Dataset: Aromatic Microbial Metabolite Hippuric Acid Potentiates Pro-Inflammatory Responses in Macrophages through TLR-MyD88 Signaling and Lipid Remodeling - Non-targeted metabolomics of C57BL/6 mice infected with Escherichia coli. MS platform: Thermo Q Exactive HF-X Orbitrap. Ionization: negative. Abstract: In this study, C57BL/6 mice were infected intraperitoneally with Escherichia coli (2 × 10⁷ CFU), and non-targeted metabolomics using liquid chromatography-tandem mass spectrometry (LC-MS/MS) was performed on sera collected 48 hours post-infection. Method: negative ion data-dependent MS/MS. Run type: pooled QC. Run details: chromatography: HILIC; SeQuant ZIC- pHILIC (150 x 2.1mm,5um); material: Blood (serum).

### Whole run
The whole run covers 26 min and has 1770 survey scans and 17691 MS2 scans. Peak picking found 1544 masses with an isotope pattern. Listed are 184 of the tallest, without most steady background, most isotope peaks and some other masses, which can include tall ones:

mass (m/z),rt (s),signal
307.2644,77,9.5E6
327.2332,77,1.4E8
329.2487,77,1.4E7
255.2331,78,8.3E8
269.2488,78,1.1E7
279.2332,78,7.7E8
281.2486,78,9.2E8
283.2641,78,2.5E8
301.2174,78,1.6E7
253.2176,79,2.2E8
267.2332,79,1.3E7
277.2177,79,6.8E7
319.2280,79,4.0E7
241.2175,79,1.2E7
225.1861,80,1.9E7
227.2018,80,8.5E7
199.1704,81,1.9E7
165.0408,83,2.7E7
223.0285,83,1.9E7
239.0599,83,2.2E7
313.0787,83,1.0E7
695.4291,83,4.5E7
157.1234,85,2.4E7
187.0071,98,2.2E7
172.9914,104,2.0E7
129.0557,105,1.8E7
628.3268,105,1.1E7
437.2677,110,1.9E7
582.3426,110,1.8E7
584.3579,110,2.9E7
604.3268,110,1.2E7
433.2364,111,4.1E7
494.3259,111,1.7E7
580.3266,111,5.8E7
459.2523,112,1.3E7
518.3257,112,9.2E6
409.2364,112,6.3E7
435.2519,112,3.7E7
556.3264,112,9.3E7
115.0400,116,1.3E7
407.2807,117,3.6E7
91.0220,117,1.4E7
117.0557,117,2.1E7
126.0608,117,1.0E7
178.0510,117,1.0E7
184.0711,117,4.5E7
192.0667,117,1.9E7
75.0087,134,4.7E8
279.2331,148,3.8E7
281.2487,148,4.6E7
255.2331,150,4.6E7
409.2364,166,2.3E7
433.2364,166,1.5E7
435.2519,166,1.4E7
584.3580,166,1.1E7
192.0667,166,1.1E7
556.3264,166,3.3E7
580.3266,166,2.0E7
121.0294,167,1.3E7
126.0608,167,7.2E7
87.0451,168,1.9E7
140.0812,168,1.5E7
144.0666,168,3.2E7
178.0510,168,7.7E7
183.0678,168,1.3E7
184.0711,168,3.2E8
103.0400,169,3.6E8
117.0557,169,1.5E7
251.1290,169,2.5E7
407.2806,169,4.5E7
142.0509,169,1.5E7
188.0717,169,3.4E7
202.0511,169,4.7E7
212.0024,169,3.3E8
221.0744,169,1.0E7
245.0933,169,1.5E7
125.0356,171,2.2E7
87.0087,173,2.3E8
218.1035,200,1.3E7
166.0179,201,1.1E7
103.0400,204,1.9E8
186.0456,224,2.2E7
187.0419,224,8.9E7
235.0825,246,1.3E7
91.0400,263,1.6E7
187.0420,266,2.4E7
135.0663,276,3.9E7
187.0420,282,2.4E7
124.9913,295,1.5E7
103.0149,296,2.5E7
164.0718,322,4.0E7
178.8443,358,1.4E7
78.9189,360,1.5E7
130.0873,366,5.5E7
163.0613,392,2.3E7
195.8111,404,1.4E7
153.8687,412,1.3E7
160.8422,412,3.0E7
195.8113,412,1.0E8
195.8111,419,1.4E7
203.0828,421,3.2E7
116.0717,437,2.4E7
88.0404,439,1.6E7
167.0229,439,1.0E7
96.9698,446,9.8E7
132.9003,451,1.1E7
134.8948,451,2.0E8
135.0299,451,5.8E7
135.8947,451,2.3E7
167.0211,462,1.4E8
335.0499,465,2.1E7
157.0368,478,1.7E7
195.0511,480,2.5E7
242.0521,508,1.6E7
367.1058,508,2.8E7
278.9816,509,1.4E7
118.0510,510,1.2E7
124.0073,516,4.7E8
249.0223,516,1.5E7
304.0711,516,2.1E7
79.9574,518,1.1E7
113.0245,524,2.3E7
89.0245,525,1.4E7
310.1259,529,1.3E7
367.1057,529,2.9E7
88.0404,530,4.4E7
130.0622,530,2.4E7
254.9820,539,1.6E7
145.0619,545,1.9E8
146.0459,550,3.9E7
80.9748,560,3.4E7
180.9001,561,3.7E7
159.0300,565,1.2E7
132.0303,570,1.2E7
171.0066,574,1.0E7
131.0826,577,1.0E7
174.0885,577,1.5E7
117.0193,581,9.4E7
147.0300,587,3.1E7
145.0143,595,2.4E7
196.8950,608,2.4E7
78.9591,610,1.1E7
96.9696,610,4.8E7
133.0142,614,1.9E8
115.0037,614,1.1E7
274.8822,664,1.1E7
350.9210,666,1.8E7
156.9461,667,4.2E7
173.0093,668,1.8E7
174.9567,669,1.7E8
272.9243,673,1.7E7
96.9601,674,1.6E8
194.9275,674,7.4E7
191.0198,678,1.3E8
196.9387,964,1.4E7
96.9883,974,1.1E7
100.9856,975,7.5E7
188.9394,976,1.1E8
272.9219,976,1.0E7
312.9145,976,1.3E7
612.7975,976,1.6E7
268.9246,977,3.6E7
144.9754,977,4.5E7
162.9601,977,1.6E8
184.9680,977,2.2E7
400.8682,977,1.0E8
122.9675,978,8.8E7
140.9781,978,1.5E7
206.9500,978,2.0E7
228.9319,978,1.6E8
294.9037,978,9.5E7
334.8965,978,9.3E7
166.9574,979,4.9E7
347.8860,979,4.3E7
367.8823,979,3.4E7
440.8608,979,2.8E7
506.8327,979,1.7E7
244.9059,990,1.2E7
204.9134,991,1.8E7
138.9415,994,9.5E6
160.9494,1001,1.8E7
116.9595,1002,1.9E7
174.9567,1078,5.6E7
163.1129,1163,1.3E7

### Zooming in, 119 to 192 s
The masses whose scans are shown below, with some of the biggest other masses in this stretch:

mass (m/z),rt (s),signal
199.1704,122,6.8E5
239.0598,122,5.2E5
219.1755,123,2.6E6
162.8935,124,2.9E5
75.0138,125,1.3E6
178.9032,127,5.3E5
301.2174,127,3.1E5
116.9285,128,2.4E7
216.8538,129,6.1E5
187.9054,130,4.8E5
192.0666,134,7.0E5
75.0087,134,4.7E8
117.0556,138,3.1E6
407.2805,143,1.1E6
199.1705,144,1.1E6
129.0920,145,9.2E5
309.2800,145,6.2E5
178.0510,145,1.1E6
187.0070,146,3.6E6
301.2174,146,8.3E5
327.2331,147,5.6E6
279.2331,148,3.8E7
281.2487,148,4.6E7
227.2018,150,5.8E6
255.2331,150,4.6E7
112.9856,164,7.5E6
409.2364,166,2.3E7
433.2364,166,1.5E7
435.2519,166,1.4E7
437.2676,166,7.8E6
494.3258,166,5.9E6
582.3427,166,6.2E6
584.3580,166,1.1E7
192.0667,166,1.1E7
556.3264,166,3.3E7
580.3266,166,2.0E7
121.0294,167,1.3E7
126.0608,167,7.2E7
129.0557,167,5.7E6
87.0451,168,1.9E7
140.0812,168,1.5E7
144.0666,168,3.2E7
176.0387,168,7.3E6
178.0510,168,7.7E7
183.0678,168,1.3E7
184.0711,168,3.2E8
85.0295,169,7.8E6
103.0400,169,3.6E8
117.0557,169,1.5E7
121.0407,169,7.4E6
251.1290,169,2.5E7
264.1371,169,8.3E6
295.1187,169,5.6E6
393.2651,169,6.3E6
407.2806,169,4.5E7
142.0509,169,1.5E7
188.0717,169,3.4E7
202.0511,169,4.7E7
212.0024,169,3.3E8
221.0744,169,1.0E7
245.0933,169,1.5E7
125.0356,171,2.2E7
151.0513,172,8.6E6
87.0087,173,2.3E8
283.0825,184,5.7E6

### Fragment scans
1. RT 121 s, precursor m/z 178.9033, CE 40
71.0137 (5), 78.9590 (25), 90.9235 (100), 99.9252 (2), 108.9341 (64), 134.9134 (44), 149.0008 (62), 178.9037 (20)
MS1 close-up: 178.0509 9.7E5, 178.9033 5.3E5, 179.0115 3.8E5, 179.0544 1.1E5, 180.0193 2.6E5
Losses from the precursor: CO2 to 134.9134. No formula scored well. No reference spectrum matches.

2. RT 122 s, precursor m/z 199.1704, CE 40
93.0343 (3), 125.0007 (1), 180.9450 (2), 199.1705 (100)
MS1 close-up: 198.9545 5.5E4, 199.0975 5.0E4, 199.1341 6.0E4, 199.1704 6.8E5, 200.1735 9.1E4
Ion C12H23O2-, likely [M-H]- of C12H24O2; structure open.

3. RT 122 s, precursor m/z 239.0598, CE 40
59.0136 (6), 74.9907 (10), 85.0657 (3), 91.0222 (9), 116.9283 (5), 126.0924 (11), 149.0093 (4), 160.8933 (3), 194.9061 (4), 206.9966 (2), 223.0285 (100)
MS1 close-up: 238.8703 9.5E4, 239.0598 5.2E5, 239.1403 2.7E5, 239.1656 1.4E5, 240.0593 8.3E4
Candidate ion formulas, none certain: C8H15O6S-, score 0.84. Top candidate: [M-H]- of C8H16O6S. If C8H15O6S-: peaks explained: 223.0285 C7H11O6S-, 149.0093 C4H5O6-, 91.0222 C3H7OS-, 74.9907 C2H3OS-, 59.0136 C2H3O2-. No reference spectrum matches. The spectrum may be mixed.

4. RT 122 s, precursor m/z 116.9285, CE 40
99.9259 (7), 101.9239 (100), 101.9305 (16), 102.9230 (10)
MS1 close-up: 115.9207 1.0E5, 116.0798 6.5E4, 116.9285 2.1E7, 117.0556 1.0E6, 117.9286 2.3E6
Likely inorganic or metal-containing ion.

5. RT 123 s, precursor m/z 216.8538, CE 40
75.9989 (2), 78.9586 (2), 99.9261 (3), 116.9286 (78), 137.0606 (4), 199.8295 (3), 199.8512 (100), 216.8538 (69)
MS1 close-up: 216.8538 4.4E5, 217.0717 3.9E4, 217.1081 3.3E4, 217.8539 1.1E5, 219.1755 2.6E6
Likely inorganic or metal-containing ion.

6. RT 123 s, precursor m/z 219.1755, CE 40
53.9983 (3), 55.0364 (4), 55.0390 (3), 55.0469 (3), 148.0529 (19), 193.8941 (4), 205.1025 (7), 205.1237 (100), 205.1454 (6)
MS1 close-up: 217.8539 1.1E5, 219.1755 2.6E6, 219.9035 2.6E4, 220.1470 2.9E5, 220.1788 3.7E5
Tentative composition C15H23O-. Some main peaks are unassigned, so the spectrum may be mixed.

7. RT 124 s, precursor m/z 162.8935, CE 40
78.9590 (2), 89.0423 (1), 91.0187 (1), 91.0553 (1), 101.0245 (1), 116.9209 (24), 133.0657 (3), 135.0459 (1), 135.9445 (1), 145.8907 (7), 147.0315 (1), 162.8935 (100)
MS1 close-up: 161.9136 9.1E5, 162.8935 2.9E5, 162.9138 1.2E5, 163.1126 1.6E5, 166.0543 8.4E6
No formula scored well. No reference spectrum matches. The spectrum may be mixed.

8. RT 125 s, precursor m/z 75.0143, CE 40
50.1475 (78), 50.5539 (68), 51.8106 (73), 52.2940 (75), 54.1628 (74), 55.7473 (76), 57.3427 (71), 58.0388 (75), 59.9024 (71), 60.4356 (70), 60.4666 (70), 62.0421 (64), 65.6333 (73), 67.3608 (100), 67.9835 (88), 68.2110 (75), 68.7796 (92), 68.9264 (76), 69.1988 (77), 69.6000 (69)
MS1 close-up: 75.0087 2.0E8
Likely inorganic or metal-containing ion. The spectrum may be mixed.

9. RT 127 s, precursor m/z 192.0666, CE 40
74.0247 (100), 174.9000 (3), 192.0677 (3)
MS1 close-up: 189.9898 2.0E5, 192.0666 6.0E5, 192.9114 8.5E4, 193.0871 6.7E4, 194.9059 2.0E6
Ion C10H10NO3-, likely [M-H]- of C10H11NO3; structure open.
Assigned peaks: 192.0677: precursor; 74.0247: C2H4NO2-

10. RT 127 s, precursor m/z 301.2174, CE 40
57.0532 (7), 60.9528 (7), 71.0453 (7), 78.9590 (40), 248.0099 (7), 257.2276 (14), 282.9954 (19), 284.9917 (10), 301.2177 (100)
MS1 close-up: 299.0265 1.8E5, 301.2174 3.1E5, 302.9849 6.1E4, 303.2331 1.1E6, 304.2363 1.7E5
Composition C20H29O2-; not identified further. May be an in-source fragment.

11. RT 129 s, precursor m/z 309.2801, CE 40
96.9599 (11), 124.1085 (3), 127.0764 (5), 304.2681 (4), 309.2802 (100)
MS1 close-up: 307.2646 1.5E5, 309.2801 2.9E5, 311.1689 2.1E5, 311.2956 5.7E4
Ion C20H37O2-, likely [M-H]- of C20H38O2; structure open.

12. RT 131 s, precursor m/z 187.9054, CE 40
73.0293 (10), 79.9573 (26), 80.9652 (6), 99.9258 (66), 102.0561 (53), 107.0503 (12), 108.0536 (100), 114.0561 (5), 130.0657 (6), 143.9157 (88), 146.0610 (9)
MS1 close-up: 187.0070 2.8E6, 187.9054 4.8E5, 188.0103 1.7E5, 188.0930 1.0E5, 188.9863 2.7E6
Losses from the precursor: CO2 to 143.9157. No formula scored well. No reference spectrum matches.

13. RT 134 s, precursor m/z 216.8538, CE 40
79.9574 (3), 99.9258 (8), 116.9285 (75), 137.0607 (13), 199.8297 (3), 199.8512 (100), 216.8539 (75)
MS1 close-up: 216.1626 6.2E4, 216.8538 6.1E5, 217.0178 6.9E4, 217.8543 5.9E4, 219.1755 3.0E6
Likely inorganic or metal-containing ion.

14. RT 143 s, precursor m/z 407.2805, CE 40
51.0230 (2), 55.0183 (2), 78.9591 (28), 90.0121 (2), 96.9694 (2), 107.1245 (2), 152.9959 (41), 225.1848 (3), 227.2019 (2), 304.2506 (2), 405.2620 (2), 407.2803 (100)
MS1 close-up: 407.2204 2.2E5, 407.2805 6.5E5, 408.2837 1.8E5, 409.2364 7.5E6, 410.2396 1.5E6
Tentative composition C24H39O5-.

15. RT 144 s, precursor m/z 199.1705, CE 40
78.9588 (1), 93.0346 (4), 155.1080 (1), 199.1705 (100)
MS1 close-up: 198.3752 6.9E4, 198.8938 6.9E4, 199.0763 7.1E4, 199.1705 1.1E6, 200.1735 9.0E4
Ion C12H23O2-, likely [M-H]- of C12H24O2; structure open.

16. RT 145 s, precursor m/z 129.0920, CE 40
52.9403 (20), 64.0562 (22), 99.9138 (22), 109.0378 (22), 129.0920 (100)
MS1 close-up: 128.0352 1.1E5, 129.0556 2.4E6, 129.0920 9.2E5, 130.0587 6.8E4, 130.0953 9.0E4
Tentative composition C7H13O2-. The spectrum may be mixed.

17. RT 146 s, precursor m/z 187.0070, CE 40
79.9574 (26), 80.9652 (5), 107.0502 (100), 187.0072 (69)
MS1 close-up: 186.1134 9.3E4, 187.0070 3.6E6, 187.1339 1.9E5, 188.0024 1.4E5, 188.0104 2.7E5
Likely p-Cresol sulfate, Cc1ccc(OS(=O)(=O)O)cc1 (C7H8O4S, [M-H]-). Class: Organic sulfuric acids and derivatives.
Structure candidates for C7H8O4S [M-H]-, most likely first: 0.74 p-Cresol sulfate, Cc1ccc(OS(=O)(=O)O)cc1; 0.05 o-cresol sulfate, Cc1ccccc1OS(=O)(=O)O; 0.21 other
Assigned peaks: 187.0072: precursor; 107.0502: C7H7O- (piece *Oc1ccc(C)cc1); 80.9652: HO3S-

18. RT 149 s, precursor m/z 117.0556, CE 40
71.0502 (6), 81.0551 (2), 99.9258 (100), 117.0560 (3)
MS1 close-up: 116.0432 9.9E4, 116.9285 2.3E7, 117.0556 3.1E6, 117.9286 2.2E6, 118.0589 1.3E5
Tentative composition C5H9O3-. A better scan would help confirm this. The spectrum may be mixed.

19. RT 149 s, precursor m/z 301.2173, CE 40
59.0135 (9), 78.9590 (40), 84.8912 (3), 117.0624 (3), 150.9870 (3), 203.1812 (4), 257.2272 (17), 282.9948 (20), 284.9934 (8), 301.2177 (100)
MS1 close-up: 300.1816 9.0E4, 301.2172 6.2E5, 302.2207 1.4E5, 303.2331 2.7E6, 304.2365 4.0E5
Composition C20H29O2-; not identified further.

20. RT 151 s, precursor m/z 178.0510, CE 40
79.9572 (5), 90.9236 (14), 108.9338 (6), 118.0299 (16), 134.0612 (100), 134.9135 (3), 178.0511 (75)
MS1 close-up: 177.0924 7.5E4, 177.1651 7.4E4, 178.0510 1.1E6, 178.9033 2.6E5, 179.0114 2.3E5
Composition C9H8NO3-; not identified further.
Assigned peaks: 178.0511: precursor; 134.0612: C8H8NO- loss of CO2; 118.0299: C7H4NO- loss of C2H4O2

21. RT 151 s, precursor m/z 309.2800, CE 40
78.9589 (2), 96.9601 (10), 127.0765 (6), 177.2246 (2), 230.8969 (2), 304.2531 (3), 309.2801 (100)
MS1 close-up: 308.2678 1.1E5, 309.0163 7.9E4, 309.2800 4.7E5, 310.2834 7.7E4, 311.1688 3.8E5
Ion C20H37O2-, likely [M-H]- of C20H38O2; structure open.

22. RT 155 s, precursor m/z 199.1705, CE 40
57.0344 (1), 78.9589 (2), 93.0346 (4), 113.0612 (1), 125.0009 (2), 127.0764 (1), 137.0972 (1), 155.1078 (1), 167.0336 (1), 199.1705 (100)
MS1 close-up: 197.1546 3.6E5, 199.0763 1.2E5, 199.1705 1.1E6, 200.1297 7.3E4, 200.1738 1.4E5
Ion C12H23O2-, likely [M-H]- of C12H24O2; structure open.

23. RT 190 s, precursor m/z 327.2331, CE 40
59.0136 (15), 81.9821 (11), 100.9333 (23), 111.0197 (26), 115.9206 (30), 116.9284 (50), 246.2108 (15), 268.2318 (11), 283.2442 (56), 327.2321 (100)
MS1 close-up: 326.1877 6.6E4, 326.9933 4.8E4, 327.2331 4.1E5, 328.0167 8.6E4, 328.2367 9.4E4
Tentatively the lipid FA 22:6 (C22H32O2, [M-H]-).

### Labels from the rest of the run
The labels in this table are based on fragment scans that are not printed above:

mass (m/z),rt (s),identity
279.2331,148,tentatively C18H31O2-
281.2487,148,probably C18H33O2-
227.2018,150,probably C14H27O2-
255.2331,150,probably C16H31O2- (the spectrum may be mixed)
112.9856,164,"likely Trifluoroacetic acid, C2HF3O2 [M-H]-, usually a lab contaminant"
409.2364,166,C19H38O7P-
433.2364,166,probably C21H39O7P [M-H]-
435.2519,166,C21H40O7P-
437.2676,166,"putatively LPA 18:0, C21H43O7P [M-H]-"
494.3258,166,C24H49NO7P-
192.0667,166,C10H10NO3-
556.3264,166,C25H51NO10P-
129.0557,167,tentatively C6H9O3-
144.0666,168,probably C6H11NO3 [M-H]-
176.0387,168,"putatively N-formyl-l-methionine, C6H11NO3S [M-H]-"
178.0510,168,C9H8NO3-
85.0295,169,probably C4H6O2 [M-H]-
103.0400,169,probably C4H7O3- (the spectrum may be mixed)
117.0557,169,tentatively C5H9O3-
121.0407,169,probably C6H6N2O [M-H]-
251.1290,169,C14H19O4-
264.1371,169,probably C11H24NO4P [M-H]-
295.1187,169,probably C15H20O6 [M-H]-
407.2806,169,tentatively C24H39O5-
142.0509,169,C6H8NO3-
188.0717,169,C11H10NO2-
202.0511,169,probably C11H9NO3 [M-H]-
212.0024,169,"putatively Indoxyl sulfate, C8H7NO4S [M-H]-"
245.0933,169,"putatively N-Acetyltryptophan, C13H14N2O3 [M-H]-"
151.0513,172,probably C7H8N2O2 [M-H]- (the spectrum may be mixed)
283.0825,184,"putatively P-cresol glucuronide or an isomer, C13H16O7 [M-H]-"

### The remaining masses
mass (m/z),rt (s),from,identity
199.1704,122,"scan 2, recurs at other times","probably C12H24O2 [M-H]- (perhaps background, or a peak's tail)"
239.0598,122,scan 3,unknown
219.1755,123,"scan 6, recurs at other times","tentatively C15H23O- (the spectrum may be mixed) (perhaps background, or a peak's tail)"
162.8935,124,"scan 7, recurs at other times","unknown (perhaps background, or a peak's tail)"
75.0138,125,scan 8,probably an inorganic or metal-containing ion
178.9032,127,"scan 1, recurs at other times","unknown (perhaps background, or a peak's tail)"
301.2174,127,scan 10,probably C20H29O2-
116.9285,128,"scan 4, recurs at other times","probably an inorganic or metal-containing ion (perhaps background, or a peak's tail)"
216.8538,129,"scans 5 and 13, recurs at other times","probably an inorganic or metal-containing ion (perhaps background, or a peak's tail)"
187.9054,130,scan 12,unknown
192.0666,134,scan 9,probably C10H11NO3 [M-H]-
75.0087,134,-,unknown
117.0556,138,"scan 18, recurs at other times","tentatively C5H9O3- (the spectrum may be mixed) (perhaps background, or a peak's tail)"
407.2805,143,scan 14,tentatively C24H39O5-
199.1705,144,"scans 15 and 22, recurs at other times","probably C12H24O2 [M-H]- (perhaps background, or a peak's tail)"
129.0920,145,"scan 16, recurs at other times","tentatively C7H13O2- (the spectrum may be mixed) (perhaps background, or a peak's tail)"
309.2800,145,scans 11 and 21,probably C20H38O2 [M-H]-
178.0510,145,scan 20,C9H8NO3-
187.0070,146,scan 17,"likely p-Cresol sulfate, C7H8O4S [M-H]-"
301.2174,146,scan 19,probably C20H29O2-
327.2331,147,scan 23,"tentatively FA 22:6, C22H32O2 [M-H]-"
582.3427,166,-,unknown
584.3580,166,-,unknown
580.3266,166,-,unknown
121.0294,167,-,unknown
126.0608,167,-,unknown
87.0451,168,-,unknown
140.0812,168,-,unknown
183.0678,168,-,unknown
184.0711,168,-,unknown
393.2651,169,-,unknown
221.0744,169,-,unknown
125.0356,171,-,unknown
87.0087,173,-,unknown